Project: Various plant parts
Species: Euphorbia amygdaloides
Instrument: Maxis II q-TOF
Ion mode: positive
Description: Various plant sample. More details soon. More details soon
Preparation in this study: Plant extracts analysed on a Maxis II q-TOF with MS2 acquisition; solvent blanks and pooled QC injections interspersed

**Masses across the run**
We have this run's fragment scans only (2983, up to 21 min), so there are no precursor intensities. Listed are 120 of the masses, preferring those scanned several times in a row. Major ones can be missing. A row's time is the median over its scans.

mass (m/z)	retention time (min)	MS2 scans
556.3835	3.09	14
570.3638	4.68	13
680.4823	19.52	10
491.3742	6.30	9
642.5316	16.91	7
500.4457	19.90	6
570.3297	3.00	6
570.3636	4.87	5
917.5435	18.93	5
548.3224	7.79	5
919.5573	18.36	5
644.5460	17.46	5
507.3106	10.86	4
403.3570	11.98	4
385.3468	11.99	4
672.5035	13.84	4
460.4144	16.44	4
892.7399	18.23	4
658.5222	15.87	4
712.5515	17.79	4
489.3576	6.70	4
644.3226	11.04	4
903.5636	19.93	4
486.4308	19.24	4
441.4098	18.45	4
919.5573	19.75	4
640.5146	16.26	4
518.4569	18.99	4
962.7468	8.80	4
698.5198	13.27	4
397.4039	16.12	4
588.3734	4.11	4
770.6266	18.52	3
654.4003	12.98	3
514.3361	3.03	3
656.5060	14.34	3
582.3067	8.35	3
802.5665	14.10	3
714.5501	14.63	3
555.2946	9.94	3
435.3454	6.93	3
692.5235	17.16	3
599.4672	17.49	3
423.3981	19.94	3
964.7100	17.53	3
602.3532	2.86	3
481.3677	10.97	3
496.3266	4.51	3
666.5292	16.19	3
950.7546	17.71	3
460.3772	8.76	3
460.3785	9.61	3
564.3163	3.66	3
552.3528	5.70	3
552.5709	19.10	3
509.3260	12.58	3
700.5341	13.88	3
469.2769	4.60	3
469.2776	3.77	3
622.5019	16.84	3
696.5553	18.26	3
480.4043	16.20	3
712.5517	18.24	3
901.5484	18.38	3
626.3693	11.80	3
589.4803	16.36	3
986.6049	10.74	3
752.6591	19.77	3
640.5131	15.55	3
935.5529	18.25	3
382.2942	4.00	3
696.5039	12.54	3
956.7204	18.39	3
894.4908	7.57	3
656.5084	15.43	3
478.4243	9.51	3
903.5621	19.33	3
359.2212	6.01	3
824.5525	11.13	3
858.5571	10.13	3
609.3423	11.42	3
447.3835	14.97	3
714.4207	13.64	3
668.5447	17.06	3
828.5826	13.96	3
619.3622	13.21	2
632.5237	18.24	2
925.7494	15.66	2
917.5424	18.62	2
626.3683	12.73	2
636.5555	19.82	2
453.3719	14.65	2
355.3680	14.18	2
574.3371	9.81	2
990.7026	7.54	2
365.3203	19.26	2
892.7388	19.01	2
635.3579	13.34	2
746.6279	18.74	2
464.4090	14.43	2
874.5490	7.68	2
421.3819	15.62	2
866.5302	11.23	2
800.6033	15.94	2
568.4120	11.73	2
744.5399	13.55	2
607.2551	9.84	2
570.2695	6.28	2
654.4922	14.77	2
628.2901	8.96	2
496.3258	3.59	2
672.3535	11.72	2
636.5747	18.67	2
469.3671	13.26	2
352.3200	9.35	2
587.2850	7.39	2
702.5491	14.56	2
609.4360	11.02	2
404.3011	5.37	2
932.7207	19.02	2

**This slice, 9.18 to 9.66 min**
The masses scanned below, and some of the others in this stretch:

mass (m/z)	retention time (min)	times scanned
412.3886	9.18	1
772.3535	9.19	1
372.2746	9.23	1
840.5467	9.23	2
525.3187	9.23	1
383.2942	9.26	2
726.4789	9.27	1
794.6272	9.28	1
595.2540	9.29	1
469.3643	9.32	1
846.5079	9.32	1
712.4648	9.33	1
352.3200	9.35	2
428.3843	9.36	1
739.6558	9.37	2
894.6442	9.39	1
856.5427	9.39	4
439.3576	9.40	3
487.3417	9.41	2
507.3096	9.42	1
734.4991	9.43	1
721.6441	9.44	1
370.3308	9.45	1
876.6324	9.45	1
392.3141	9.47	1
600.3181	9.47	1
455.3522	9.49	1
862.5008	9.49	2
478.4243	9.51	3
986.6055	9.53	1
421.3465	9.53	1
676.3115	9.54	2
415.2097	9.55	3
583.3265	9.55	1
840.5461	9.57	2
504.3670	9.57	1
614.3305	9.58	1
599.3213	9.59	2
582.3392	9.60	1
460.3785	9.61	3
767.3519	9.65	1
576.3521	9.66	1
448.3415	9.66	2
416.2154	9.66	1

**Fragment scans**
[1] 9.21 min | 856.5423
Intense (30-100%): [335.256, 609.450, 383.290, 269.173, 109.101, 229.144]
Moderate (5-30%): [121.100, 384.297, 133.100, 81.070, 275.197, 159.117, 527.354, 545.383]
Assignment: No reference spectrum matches. No confident formula. Fragments with one fitting formula: 109.101 C8H13+, 81.070 C6H9+.

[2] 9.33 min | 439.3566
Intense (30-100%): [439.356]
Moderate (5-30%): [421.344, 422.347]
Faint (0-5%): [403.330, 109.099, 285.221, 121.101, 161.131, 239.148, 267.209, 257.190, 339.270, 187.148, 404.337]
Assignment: Ion formula C30H47O2+; adduct and structure open. (p = 0.98).
Peaks:
257.190 C18H25O+
267.209 C20H27+
285.221 C20H29O+
421.344 C30H45O+ loss of H2O
439.356 C30H47O2+ (precursor)
Chance of each structure for C30H48O3 [M+H-H2O]+:
0.17 niloticin, CC(CC(O)C1OC1(C)C)C1CCC2(C)C3=CCC4C(C)(C)C(=O)CCC4(C)C3CCC12C
0.06 Meliastatin 5, C=C(C)C(O)CCC(C)C1C(O)CC2(C)C3=CCC4C(C)(C)C(=O)CCC4(C)C3CCC12C
0.77 something else

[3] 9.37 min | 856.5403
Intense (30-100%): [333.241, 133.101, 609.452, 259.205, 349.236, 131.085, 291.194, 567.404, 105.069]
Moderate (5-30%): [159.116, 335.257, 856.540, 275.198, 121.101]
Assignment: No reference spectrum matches. No confident formula. Fragments with one fitting formula: 159.116 C12H15+, 131.085 C10H11+, 105.069 C8H9+.

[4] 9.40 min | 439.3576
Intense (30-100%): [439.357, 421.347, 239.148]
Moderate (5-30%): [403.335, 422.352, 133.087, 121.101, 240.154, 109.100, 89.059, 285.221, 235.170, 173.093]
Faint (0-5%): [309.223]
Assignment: Ion formula C30H47O2+; adduct and structure open. A better scan would help confirm this.

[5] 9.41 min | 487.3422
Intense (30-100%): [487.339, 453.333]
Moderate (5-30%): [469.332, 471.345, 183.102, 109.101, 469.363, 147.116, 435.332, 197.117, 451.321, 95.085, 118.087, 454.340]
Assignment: Best ion formula, uncertain: C30H47O5+.

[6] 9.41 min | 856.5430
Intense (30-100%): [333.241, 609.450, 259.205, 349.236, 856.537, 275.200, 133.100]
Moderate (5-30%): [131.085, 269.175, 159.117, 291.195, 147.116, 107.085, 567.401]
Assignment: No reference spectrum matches. No confident formula. Fragments with one fitting formula: 147.116 C11H15+, 131.085 C10H11+, 107.085 C8H11+.

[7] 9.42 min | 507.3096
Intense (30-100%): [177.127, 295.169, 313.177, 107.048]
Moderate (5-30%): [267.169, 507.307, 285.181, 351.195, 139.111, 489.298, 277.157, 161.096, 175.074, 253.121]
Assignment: Ion formula C32H43O5+; adduct and structure open. (p = 0.91).
Peaks:
107.048 C7H7O+
139.111 C9H15O+
175.074 C11H11O2+
177.127 C12H17O+
253.121 C17H17O2+
277.157 C20H21O+
295.169 C20H23O2+
313.177 C20H25O3+
351.195 C23H27O3+
489.298 C32H41O4+ loss of H2O
507.307 C32H43O5+ (precursor)

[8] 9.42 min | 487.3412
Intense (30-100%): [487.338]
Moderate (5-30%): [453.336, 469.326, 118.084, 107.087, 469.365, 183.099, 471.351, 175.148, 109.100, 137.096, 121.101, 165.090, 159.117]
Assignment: Ion formula C30H47O5+; adduct and structure open.

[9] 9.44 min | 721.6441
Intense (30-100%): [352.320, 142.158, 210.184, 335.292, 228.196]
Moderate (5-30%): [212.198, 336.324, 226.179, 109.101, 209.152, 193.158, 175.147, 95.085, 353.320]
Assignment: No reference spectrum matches. No confident formula. Fragments with one fitting formula: 142.158 C9H20N+, 109.101 C8H13+, 95.085 C7H11+.

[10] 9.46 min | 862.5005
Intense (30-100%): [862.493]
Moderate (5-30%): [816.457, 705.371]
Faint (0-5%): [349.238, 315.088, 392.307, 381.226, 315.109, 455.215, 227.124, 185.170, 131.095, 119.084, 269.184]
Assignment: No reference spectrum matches. No confident formula. Mass differences fit C2H6O to 816.457.

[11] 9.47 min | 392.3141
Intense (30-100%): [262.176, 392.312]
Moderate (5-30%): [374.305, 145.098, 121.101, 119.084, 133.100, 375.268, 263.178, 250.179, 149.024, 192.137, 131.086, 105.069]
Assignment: Ion C22H43NNaO3+, likely [M+Na]+ of C22H43NO3; structure open. Another ion of the same compound would help confirm this. (p = 0.75).
Peaks:
105.069 C8H9+
192.137 C12H18NO+
262.176 C14H25NNaO2+
392.312 C22H43NNaO3+ (precursor)

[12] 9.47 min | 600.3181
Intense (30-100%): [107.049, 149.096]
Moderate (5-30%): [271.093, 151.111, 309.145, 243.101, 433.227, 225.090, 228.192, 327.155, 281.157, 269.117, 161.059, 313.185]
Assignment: Best ion formula, uncertain: C33H46NO9+. A better scan would help confirm this. (p = 0.62).
Peaks:
107.049 C7H7O+
149.096 C10H13O+
151.111 C10H15O+
161.059 C10H9O2+
225.090 C15H13O2+
243.101 C15H15O3+
281.157 C12H25O7+
309.145 C20H21O3+
313.185 C13H29O8+

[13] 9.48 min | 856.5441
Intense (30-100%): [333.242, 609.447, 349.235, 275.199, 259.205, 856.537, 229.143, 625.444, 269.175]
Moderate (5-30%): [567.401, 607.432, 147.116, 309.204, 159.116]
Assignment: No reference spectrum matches. No confident formula. Fragments with one fitting formula: 159.116 C12H15+, 147.116 C11H15+.

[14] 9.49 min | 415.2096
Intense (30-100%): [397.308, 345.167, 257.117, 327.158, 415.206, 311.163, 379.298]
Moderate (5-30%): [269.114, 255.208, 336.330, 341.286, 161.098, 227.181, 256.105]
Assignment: Best ion formula, uncertain: C24H31O6+. A better scan would help confirm this.

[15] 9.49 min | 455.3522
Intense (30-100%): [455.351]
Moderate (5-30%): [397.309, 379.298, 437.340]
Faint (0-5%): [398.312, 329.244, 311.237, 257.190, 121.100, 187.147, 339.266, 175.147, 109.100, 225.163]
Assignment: Ion formula C30H47O3+; adduct and structure open. (p = 1.00).
Peaks:
109.100 C8H13+
175.147 C13H19+
187.147 C14H19+
225.163 C17H21+
311.237 C22H31O+
329.244 C22H33O2+
339.266 C24H35O+
379.298 C27H39O+ loss of C3H8O2
397.309 C27H41O2+ loss of C3H6O
437.340 C30H45O2+ loss of H2O
455.351 C30H47O3+ (precursor)

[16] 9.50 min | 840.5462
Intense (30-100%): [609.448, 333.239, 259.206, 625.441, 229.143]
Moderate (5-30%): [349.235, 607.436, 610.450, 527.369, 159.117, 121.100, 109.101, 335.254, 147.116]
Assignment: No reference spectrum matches. No confident formula. Fragments with one fitting formula: 159.117 C12H15+, 147.116 C11H15+, 109.101 C8H13+.

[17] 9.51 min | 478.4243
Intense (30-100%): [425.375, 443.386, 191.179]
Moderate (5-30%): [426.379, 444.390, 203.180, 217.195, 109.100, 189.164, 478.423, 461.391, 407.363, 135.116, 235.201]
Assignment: [M+NH4]+ of C30H52O3; a weak lead is Cabraleadiol, CC(C)(O)C1CCC(C)(C2CCC3(C)C2CCC2C4(C)CCC(O)C(C)(C)C4CCC23C)O1 or something close to it. (p = 0.51).
Peaks:
109.100 C8H13+
135.116 C10H15+
191.179 C14H23+
407.363 C30H47+
425.375 C30H49O+ loss of 2 H2O + NH3
443.386 C30H51O2+ loss of H2O + NH3
478.423 C30H56NO3+ (precursor)
Chance of each structure for C30H52O3 [M+NH4]+:
0.18 Cabraleadiol, CC(C)(O)C1CCC(C)(C2CCC3(C)C2CCC2C4(C)CCC(O)C(C)(C)C4CCC23C)O1
0.04 C=C(CCC(O)C(C)(C)O)C1CCC2(C)C1CCC1C3(C)CCC(O)C(C)(C)C3CCC12C
0.03 Protopanaxadiol, CC(C)=CCCC(C)(O)C1CCC2(C)C1C(O)CC1C3(C)CCC(O)C(C)(C)C3CCC12C
0.75 something else

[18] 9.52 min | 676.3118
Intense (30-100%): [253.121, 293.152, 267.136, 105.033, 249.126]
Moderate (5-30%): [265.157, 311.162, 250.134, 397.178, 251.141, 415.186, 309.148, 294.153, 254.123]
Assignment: Best ion formula, uncertain: C38H46NO10+. A better scan would help confirm this. (p = 0.68).
Peaks:
105.033 C7H5O+
249.126 C18H17O+
250.134 C18H18O+•
251.141 C18H19O+
253.121 C17H17O2+
265.157 C19H21O+
267.136 C18H19O2+
293.152 C20H21O2+
309.148 C20H21O3+
311.162 C20H23O3+
397.178 C27H25O3+

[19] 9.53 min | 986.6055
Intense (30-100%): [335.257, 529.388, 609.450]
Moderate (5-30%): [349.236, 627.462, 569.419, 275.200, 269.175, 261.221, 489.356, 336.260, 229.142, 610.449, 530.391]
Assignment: Best ion formula, uncertain: C51H88NO17+. (p = 0.64).
Peaks:
229.142 C12H21O4+
269.175 C18H23NO+•
275.200 C18H27O2+
335.257 C21H35O3+
349.236 C21H33O4+
489.356 C30H49O5+
569.419 C36H57O5+
609.450 C39H61O5+
610.449 C31H64NO10+
627.462 C32H67O11+

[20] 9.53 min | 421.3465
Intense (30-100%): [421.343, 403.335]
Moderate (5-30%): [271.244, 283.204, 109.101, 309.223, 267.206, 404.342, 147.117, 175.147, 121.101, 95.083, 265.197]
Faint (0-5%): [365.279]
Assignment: Best ion formula, uncertain: C30H45O+. (p = 0.64).
Peaks:
109.101 C8H13+
147.117 C11H15+
175.147 C13H19+
283.204 C20H27O+
403.335 C30H43+ loss of H2O
404.342 C30H44+•
421.343 C30H45O+ (precursor)

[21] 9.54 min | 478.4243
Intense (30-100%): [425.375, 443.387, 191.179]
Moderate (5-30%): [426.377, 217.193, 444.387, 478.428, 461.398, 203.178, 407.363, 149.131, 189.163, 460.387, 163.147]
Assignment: Ion formula C30H56NO3+; adduct and structure open. (p = 1.00).
Peaks:
149.131 C11H17+
163.147 C12H19+
189.163 C14H21+
191.179 C14H23+
203.178 C15H23+
217.193 C16H25+
407.363 C30H47+
425.375 C30H49O+ loss of 2 H2O + NH3
443.387 C30H51O2+ loss of H2O + NH3
460.387 C30H52O3+•
461.398 C30H53O3+ loss of NH3
478.428 C30H56NO3+ (precursor)

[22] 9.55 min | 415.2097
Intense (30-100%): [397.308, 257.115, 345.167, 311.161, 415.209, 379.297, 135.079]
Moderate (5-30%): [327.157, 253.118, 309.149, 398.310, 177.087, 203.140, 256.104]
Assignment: Best ion formula, uncertain: C24H31O6+. A better scan would help confirm this.

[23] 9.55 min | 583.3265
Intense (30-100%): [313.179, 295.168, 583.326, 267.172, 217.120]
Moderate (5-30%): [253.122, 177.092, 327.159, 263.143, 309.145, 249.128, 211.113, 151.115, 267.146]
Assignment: Best ion formula, uncertain: C34H47O8+. (p = 0.57). Likely class: Prenol lipids.
Peaks:
217.120 C14H17O2+
253.122 C17H17O2+
267.172 C19H23O+
295.168 C20H23O2+
313.179 C20H25O3+
327.159 C20H23O4+
583.326 C34H47O8+ (precursor)

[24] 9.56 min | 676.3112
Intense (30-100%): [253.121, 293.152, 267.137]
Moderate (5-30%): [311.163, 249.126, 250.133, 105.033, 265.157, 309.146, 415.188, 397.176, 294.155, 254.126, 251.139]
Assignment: Ion C38H46NO10+, likely [M+NH4]+ of C38H42O10; structure open. A better scan would help confirm this. (p = 0.77).
Peaks:
105.033 C7H5O+
249.126 C18H17O+
250.133 C18H18O+•
253.121 C17H17O2+
265.157 C19H21O+
267.137 C18H19O2+
293.152 C20H21O2+
309.146 C20H21O3+
311.163 C20H23O3+
397.176 C27H25O3+
415.188 C27H27O4+

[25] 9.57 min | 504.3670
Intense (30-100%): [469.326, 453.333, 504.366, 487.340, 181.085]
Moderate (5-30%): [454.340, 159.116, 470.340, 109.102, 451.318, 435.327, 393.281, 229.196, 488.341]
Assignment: Ion C30H50NO5+, likely [M+NH4]+ of C30H46O5; structure open.

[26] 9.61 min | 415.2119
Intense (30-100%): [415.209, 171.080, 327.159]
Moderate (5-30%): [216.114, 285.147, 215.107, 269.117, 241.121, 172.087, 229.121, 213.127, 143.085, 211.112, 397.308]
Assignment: Best ion formula, uncertain: C24H31O6+. (p = 0.72).
Peaks:
143.085 C11H11+
171.080 C12H11O+
172.087 C12H12O+•
213.127 C15H17O+
216.114 C14H16O2+•
229.121 C15H17O2+
241.121 C16H17O2+
269.117 C17H17O3+
285.147 C18H21O3+
327.159 C20H23O4+ loss of C4H8O2
415.209 C24H31O6+ (precursor)

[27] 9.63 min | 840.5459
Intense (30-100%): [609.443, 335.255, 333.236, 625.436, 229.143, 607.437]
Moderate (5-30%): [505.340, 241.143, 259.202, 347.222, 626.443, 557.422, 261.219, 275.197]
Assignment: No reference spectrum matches. No confident formula.

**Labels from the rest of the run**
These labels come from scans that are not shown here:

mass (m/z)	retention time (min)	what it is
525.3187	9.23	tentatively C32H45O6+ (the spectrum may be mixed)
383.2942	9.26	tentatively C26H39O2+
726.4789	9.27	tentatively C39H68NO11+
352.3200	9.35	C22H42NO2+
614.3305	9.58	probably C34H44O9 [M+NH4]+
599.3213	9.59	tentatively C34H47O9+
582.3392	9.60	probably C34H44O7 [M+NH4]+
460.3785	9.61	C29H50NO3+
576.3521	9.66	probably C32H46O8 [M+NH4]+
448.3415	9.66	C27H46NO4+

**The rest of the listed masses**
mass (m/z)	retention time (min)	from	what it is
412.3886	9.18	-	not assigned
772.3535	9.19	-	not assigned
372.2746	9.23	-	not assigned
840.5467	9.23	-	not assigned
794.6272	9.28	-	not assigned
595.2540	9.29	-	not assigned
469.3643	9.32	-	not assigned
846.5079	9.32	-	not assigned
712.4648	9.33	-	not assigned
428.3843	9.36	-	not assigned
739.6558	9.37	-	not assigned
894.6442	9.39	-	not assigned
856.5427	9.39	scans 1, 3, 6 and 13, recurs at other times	not assigned (perhaps background, or a peak's tail)
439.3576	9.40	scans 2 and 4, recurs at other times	C30H47O2+ (perhaps background, or a peak's tail)
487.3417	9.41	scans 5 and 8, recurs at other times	tentatively C30H47O5+ (perhaps background, or a peak's tail)
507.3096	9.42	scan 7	C32H43O5+
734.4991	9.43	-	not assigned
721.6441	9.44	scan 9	not assigned
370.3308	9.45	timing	probably [M+H]+ of the molecule that gives 392.3141 (C22H43NO3)
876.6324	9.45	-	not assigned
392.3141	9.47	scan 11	probably C22H43NO3 [M+Na]+
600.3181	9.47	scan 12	tentatively C33H46NO9+
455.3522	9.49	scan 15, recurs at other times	C30H47O3+ (perhaps background, or a peak's tail)
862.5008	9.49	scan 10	not assigned
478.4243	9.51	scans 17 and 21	tentatively Cabraleadiol or an isomer, C30H52O3 [M+NH4]+
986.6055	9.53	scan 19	tentatively C51H88NO17+
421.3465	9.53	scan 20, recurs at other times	tentatively C30H45O+ (perhaps background, or a peak's tail)
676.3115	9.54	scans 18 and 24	probably C38H42O10 [M+NH4]+
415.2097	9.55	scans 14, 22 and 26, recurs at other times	tentatively C24H31O6+ (perhaps background, or a peak's tail)
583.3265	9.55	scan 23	tentatively C34H47O8+
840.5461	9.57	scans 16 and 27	not assigned
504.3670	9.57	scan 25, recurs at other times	probably C30H46O5 [M+NH4]+ (perhaps background, or a peak's tail)
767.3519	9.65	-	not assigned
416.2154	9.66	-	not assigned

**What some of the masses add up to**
- At 9.47 min, 2 masses probably come from one molecule, C22H43NO3: 392.3141 [M+Na]+ and 370.3308 [M+H]+.